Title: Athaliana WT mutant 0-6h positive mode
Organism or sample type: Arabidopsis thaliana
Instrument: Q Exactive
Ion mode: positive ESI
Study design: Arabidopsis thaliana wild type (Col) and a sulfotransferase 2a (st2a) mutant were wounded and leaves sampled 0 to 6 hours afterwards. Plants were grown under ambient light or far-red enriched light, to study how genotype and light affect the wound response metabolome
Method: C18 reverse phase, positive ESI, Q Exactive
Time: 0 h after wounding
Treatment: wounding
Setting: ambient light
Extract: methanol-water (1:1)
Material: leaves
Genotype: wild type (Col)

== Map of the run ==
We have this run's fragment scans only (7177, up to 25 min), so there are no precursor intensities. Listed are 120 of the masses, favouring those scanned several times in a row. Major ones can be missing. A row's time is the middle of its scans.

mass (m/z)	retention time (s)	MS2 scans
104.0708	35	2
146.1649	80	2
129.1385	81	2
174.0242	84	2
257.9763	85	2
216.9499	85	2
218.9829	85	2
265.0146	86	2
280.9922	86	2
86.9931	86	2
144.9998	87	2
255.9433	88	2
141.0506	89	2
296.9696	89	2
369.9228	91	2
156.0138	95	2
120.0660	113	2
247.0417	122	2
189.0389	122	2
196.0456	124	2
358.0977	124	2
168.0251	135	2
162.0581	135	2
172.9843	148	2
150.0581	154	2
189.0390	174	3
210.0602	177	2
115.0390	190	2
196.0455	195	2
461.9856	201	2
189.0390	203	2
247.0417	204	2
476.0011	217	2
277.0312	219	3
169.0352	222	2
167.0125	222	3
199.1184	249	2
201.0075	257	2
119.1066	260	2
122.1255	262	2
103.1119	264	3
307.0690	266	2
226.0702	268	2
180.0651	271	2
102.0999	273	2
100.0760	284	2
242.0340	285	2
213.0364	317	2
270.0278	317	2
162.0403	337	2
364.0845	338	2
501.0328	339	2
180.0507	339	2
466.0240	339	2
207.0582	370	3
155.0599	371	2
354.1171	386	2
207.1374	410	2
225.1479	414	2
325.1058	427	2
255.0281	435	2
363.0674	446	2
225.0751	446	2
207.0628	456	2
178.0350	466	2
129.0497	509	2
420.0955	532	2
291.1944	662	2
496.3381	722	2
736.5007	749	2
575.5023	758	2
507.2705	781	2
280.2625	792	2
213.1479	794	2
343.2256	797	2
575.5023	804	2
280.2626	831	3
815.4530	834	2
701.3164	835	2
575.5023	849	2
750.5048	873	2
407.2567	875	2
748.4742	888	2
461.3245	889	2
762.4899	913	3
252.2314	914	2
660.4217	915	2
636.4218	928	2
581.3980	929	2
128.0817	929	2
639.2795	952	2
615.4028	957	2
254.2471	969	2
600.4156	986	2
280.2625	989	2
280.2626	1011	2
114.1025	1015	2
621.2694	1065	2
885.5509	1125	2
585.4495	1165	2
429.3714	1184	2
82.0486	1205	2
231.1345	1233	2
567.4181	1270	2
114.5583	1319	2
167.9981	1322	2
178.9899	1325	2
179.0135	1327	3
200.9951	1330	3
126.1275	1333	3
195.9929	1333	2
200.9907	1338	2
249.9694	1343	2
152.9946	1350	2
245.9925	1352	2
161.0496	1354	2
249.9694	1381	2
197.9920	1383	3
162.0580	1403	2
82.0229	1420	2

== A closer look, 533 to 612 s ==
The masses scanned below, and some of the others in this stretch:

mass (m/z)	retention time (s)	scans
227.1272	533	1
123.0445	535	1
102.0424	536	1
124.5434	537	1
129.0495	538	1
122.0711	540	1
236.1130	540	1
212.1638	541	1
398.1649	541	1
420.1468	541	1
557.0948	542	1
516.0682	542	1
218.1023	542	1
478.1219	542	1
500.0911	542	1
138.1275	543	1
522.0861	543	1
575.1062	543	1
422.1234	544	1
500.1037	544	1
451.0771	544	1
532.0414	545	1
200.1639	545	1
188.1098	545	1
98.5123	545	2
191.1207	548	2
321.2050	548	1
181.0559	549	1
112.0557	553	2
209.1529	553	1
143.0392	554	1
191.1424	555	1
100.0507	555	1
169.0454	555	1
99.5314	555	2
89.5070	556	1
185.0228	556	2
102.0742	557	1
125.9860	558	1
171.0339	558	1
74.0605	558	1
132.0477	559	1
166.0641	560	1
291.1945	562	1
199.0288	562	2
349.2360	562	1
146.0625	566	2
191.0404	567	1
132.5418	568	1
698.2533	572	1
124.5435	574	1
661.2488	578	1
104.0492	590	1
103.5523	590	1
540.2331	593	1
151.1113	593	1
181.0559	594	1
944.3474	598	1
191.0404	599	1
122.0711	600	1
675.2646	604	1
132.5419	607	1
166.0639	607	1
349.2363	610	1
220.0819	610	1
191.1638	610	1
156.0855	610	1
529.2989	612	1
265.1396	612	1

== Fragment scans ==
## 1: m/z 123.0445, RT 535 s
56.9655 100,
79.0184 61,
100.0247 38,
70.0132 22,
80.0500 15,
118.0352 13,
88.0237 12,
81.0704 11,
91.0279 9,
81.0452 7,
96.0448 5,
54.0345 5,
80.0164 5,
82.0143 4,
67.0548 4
By mass alone: 81.0452 C4H5N2+, 79.0184 C5H3O+.

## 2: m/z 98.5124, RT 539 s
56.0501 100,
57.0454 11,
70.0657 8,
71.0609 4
Not annotated.

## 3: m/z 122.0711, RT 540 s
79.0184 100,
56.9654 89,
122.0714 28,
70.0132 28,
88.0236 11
Tentative composition C6H8N3+. This spectrum alone may not be enough to confirm it. Some main peaks are unassigned, so the spectrum may be mixed.

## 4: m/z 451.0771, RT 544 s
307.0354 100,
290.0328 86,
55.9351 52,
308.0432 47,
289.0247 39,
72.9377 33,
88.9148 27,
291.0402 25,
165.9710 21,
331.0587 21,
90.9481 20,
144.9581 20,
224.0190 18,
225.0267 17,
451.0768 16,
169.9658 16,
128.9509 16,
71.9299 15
Reads as iron adduct ion (FeC15H25NO11+). (p = 0.73)

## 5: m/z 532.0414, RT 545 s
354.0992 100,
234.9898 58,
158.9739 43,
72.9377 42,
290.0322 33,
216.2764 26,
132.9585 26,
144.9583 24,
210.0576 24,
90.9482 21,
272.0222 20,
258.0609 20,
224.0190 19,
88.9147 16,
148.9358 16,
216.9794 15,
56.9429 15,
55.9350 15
No annotation.

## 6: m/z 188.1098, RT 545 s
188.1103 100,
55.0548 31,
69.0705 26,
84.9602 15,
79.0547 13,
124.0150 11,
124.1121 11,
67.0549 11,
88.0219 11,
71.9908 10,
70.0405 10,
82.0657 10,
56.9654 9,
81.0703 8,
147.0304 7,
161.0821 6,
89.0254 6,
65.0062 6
C9H18NOS+; most likely C9H17NOS as [M+H]+. No structure assigned. (p = 0.80).
Peak assignments: m/z 55.0548 C4H7+; m/z 65.0062 CH5OS+; m/z 67.0549 C5H7+; m/z 69.0705 C5H9+; m/z 71.9908 C2H2NS+; m/z 79.0547 C6H7+; m/z 81.0703 C6H9+; m/z 82.0657 C5H8N+; m/z 88.0219 C3H6NS+; m/z 124.1121 C8H14N+ loss of CH4OS; m/z 188.1103 C9H18NOS+ precursor

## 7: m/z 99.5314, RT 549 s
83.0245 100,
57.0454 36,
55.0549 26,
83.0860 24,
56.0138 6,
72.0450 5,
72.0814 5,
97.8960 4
Not annotated.

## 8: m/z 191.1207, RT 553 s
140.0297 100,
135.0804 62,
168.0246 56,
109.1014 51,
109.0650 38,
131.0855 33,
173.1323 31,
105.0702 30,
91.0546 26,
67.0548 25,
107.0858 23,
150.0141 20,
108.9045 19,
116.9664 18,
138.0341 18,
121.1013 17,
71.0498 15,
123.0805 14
Tentative composition C8H19N2OS+. Another ion of the same compound would help confirm this. Some main peaks are unassigned, so the spectrum may be mixed.

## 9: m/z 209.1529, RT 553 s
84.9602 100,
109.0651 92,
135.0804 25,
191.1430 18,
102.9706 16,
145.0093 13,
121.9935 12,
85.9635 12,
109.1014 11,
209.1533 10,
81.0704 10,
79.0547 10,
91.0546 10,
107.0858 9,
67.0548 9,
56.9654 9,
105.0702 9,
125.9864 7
C13H21O2+; most likely C13H20O2 as [M+H]+. No structure assigned. (p = 0.76).
Peak assignments: m/z 67.0548 C5H7+; m/z 79.0547 C6H7+; m/z 81.0704 C6H9+; m/z 91.0546 C7H7+; m/z 105.0702 C8H9+; m/z 107.0858 C8H11+; m/z 109.0651 C7H9O+; m/z 109.1014 C8H13+; m/z 135.0804 C9H11O+ loss of C4H10O; m/z 191.1430 C13H19O+ loss of H2O; m/z 209.1533 C13H21O2+ precursor

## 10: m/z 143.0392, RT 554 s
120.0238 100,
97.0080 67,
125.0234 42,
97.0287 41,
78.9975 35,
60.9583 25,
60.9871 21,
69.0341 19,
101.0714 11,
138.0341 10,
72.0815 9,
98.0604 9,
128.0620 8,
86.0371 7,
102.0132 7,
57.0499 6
By mass alone: 98.0604 C5H8NO+, 69.0341 C4H5O+.

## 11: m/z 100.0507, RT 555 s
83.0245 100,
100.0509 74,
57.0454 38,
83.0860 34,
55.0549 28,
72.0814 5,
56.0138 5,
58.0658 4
Tentative composition C3H6N3O+. (p = 0.80).
Peak assignments: m/z 56.0138 C2H2NO+ loss of CH4N2; m/z 57.0454 C2H5N2+ loss of HNCO; m/z 83.0245 C3H3N2O+ loss of NH3; m/z 100.0509 C3H6N3O+ precursor

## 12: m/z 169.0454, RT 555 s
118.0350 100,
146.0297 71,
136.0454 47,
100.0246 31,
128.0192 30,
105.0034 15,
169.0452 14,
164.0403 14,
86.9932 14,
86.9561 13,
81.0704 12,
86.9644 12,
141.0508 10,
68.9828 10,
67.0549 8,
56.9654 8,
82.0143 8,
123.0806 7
Reads as magnesium adduct ion (MgC5H9N2O3+). This scan alone may not settle the call. (p = 0.83)

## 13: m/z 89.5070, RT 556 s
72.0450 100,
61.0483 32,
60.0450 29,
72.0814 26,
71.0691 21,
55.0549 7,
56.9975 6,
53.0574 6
Not annotated.

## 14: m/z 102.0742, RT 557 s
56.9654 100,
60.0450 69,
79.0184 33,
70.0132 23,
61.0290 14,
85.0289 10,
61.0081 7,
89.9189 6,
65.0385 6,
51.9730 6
Not annotated.

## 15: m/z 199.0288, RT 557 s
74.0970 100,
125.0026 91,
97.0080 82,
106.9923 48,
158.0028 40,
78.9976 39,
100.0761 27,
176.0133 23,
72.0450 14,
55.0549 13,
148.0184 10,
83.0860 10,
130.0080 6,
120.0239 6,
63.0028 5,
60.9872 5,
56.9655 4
By mass alone: 72.0450 C3H6NO+, 55.0549 C4H7+.

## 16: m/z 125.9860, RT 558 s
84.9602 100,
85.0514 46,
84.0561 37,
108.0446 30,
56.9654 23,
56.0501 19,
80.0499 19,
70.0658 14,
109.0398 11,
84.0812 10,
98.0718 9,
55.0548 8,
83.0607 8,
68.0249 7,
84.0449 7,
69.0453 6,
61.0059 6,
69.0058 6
No annotation.

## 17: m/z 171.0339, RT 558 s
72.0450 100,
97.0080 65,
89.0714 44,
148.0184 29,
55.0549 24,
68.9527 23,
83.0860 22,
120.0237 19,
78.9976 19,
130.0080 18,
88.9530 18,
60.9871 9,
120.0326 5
By mass alone: 55.0549 C4H7+.

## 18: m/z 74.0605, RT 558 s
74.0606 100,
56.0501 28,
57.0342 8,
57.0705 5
Tentative composition C3H8NO+. (p = 0.89).
Structure candidates for C3H7NO [M+H]+, most likely first: 2-aminoprop-2-en-1-ol, C=C(N)CO 0.15; N-Methylacetamide, CNC(C)=O 0.11; Propanamide, CCC(N)=O 0.09; 3-aminoprop-2-en-1-ol, NC=CCO 0.08; Aminoacetone, CC(=O)CN 0.07; not listed 0.50
Peak assignments: m/z 56.0501 C3H6N+ loss of H2O; m/z 57.0342 C3H5O+ loss of NH3; m/z 74.0606 C3H8NO+ precursor

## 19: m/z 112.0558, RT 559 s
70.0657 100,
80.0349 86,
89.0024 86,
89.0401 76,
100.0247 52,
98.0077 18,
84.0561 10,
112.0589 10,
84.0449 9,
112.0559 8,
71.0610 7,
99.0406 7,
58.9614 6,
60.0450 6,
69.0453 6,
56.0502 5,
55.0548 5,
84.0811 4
No confident match or formula.

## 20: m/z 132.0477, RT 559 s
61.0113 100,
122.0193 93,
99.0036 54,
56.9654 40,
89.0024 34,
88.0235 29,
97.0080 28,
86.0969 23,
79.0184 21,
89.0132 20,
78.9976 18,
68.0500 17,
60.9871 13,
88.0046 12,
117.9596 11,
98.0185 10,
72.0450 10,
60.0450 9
Tentative composition C5H10NOS+. This spectrum alone may not be enough to confirm it. Some main peaks are unassigned, so the spectrum may be mixed.

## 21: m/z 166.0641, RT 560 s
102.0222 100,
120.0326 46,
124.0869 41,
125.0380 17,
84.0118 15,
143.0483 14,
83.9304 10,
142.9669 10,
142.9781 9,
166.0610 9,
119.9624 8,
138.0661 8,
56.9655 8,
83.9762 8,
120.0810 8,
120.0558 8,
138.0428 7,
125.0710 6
Reads as calcium adduct ion (CaC6H15ONa+). (p = 0.57)

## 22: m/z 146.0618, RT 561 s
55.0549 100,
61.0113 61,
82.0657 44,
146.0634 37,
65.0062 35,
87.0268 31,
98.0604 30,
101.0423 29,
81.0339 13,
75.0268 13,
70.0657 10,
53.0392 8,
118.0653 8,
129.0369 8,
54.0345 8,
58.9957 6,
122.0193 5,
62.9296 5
C6H12NOS+; most likely C6H11NOS as [M+H]+. No structure assigned. (p = 0.85).
Peak assignments: m/z 53.0392 C4H5+ loss of C2H7NOS; m/z 54.0345 C3H4N+ loss of C3H8OS; m/z 55.0549 C4H7+ loss of C2H5NOS; m/z 58.9957 C2H3S+ loss of C4H9NO; m/z 61.0113 C2H5S+ loss of C4H7NO; m/z 65.0062 CH5OS+ loss of C5H7N; m/z 70.0657 C4H8N+ loss of C2H4OS; m/z 75.0268 C3H7S+ loss of C3H5NO; m/z 81.0339 C5H5O+; m/z 82.0657 C5H8N+ loss of CH4OS; m/z 87.0268 C4H7S+ loss of C2H5NO; m/z 98.0604 C5H8NO+ loss of CH4S; m/z 101.0423 C5H9S+ loss of CH3NO; m/z 129.0369 C6H9OS+ loss of NH3; m/z 146.0634 C6H12NOS+ precursor

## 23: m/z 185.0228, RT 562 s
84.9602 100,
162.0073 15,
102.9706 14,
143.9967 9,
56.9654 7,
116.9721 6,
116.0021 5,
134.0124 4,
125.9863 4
Reads as calcium adduct ion (CaC5H9N2O3+). (p = 0.93)

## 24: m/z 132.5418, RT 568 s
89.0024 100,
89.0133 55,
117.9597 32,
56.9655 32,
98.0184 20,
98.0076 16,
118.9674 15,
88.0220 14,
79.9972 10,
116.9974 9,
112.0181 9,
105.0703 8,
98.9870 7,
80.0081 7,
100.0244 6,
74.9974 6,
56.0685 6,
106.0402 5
No annotation.

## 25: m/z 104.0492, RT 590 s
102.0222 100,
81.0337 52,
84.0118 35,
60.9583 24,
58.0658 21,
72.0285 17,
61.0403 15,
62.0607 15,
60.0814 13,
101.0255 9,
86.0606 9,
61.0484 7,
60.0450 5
Unknown.

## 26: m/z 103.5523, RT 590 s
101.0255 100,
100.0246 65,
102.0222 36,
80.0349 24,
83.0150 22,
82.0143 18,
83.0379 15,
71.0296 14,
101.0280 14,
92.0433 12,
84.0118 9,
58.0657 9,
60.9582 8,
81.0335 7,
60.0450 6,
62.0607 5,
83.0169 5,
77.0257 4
Unknown.

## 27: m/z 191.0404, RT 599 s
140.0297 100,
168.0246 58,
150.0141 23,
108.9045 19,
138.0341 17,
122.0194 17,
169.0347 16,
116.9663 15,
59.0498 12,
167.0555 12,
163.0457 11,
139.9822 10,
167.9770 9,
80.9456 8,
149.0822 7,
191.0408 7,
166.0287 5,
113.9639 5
Precursor loses CO to 163.0457.

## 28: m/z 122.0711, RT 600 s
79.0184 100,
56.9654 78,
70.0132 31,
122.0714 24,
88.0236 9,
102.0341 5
Tentative composition C6H8N3+. This spectrum alone may not be enough to confirm it. Some main peaks are unassigned, so the spectrum may be mixed.

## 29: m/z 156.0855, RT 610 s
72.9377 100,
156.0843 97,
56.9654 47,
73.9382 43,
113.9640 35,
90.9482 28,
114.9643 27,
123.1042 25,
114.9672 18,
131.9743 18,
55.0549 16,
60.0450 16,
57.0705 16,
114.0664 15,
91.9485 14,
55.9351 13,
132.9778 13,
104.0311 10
By mass alone: 57.0705 C4H9+, 55.0549 C4H7+.

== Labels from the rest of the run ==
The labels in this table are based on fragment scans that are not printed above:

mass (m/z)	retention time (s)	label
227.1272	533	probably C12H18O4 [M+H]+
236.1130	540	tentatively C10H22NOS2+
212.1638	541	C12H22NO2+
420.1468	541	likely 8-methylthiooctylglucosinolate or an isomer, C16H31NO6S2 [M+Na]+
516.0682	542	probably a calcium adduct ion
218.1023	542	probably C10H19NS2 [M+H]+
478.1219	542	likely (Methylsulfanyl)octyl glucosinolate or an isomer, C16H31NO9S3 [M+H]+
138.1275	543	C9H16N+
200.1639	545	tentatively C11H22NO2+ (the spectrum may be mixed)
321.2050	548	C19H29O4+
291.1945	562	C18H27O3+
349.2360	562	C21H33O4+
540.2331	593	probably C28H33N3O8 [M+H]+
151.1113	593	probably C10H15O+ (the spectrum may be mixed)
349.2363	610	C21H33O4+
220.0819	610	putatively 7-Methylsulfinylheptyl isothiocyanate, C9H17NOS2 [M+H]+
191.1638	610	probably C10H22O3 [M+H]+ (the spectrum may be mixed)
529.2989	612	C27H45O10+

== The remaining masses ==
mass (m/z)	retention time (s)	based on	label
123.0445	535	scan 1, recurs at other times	unassigned (perhaps background, or a peak's tail)
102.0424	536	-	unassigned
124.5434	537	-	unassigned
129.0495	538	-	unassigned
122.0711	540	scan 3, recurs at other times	tentatively C6H8N3+ (the spectrum may be mixed) (perhaps background, or a peak's tail)
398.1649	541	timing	probably [M+H]+ of the molecule that gives 420.1468 (likely 8-methylthiooctylglucosinolate or an isomer)
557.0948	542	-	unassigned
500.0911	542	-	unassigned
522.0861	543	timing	probably [M+2Na-H]+ of the molecule that gives 478.1219 (likely (Methylsulfanyl)octyl glucosinolate or an isomer)
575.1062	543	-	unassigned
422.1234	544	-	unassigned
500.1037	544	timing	probably [M+Na]+ of the molecule that gives 478.1219 (likely (Methylsulfanyl)octyl glucosinolate or an isomer)
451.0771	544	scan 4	probably an iron adduct ion
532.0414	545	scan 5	unassigned
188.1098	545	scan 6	probably C9H17NOS [M+H]+
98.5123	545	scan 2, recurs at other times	unassigned (perhaps background, or a peak's tail)
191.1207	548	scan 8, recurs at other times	tentatively C8H19N2OS+ (the spectrum may be mixed) (perhaps background, or a peak's tail)
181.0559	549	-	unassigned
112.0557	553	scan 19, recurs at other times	unassigned (perhaps background, or a peak's tail)
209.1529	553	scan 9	probably C13H20O2 [M+H]+
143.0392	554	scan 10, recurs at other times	unassigned (perhaps background, or a peak's tail)
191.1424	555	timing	probably [M+H-H2O]+ of the molecule that gives 209.1529 (C13H20O2)
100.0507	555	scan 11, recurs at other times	tentatively C3H6N3O+ (perhaps background, or a peak's tail)
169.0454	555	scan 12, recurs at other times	probably a magnesium adduct ion (perhaps background, or a peak's tail)
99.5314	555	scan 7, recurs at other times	unassigned (perhaps background, or a peak's tail)
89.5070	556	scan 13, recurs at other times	unassigned (perhaps background, or a peak's tail)
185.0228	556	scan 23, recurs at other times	probably a calcium adduct ion (perhaps background, or a peak's tail)
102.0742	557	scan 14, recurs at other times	unassigned (perhaps background, or a peak's tail)
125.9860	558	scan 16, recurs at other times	unassigned (perhaps background, or a peak's tail)
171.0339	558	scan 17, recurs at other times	unassigned (perhaps background, or a peak's tail)
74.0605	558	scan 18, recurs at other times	tentatively C3H8NO+ (perhaps background, or a peak's tail)
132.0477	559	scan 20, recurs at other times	tentatively C5H10NOS+ (the spectrum may be mixed) (perhaps background, or a peak's tail)
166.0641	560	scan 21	probably a calcium adduct ion
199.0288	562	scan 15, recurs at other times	unassigned (perhaps background, or a peak's tail)
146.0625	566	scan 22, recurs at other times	probably C6H11NOS [M+H]+ (perhaps background, or a peak's tail)
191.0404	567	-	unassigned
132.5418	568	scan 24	unassigned
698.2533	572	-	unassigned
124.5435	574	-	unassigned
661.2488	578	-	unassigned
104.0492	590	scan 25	unassigned
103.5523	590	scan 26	unassigned
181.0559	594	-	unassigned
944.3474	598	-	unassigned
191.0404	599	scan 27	unassigned
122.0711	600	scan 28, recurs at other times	tentatively C6H8N3+ (the spectrum may be mixed) (perhaps background, or a peak's tail)
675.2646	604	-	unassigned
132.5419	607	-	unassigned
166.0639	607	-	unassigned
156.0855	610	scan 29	unassigned
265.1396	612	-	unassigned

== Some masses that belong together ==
- At 541 s, 2 masses probably come from one molecule, likely 8-methylthiooctylglucosinolate or an isomer (C16H31NO6S2): 420.1468 [M+Na]+ and 398.1649 [M+H]+.
- At 542 s, 3 masses probably come from one molecule, likely (Methylsulfanyl)octyl glucosinolate or an isomer (C16H31NO9S3): 478.1219 [M+H]+, 500.1037 [M+Na]+ and 522.0861 [M+2Na-H]+.
- At 553 s, 2 masses probably come from one molecule, C13H20O2: 209.1529 [M+H]+ and 191.1424 [M+H-H2O]+.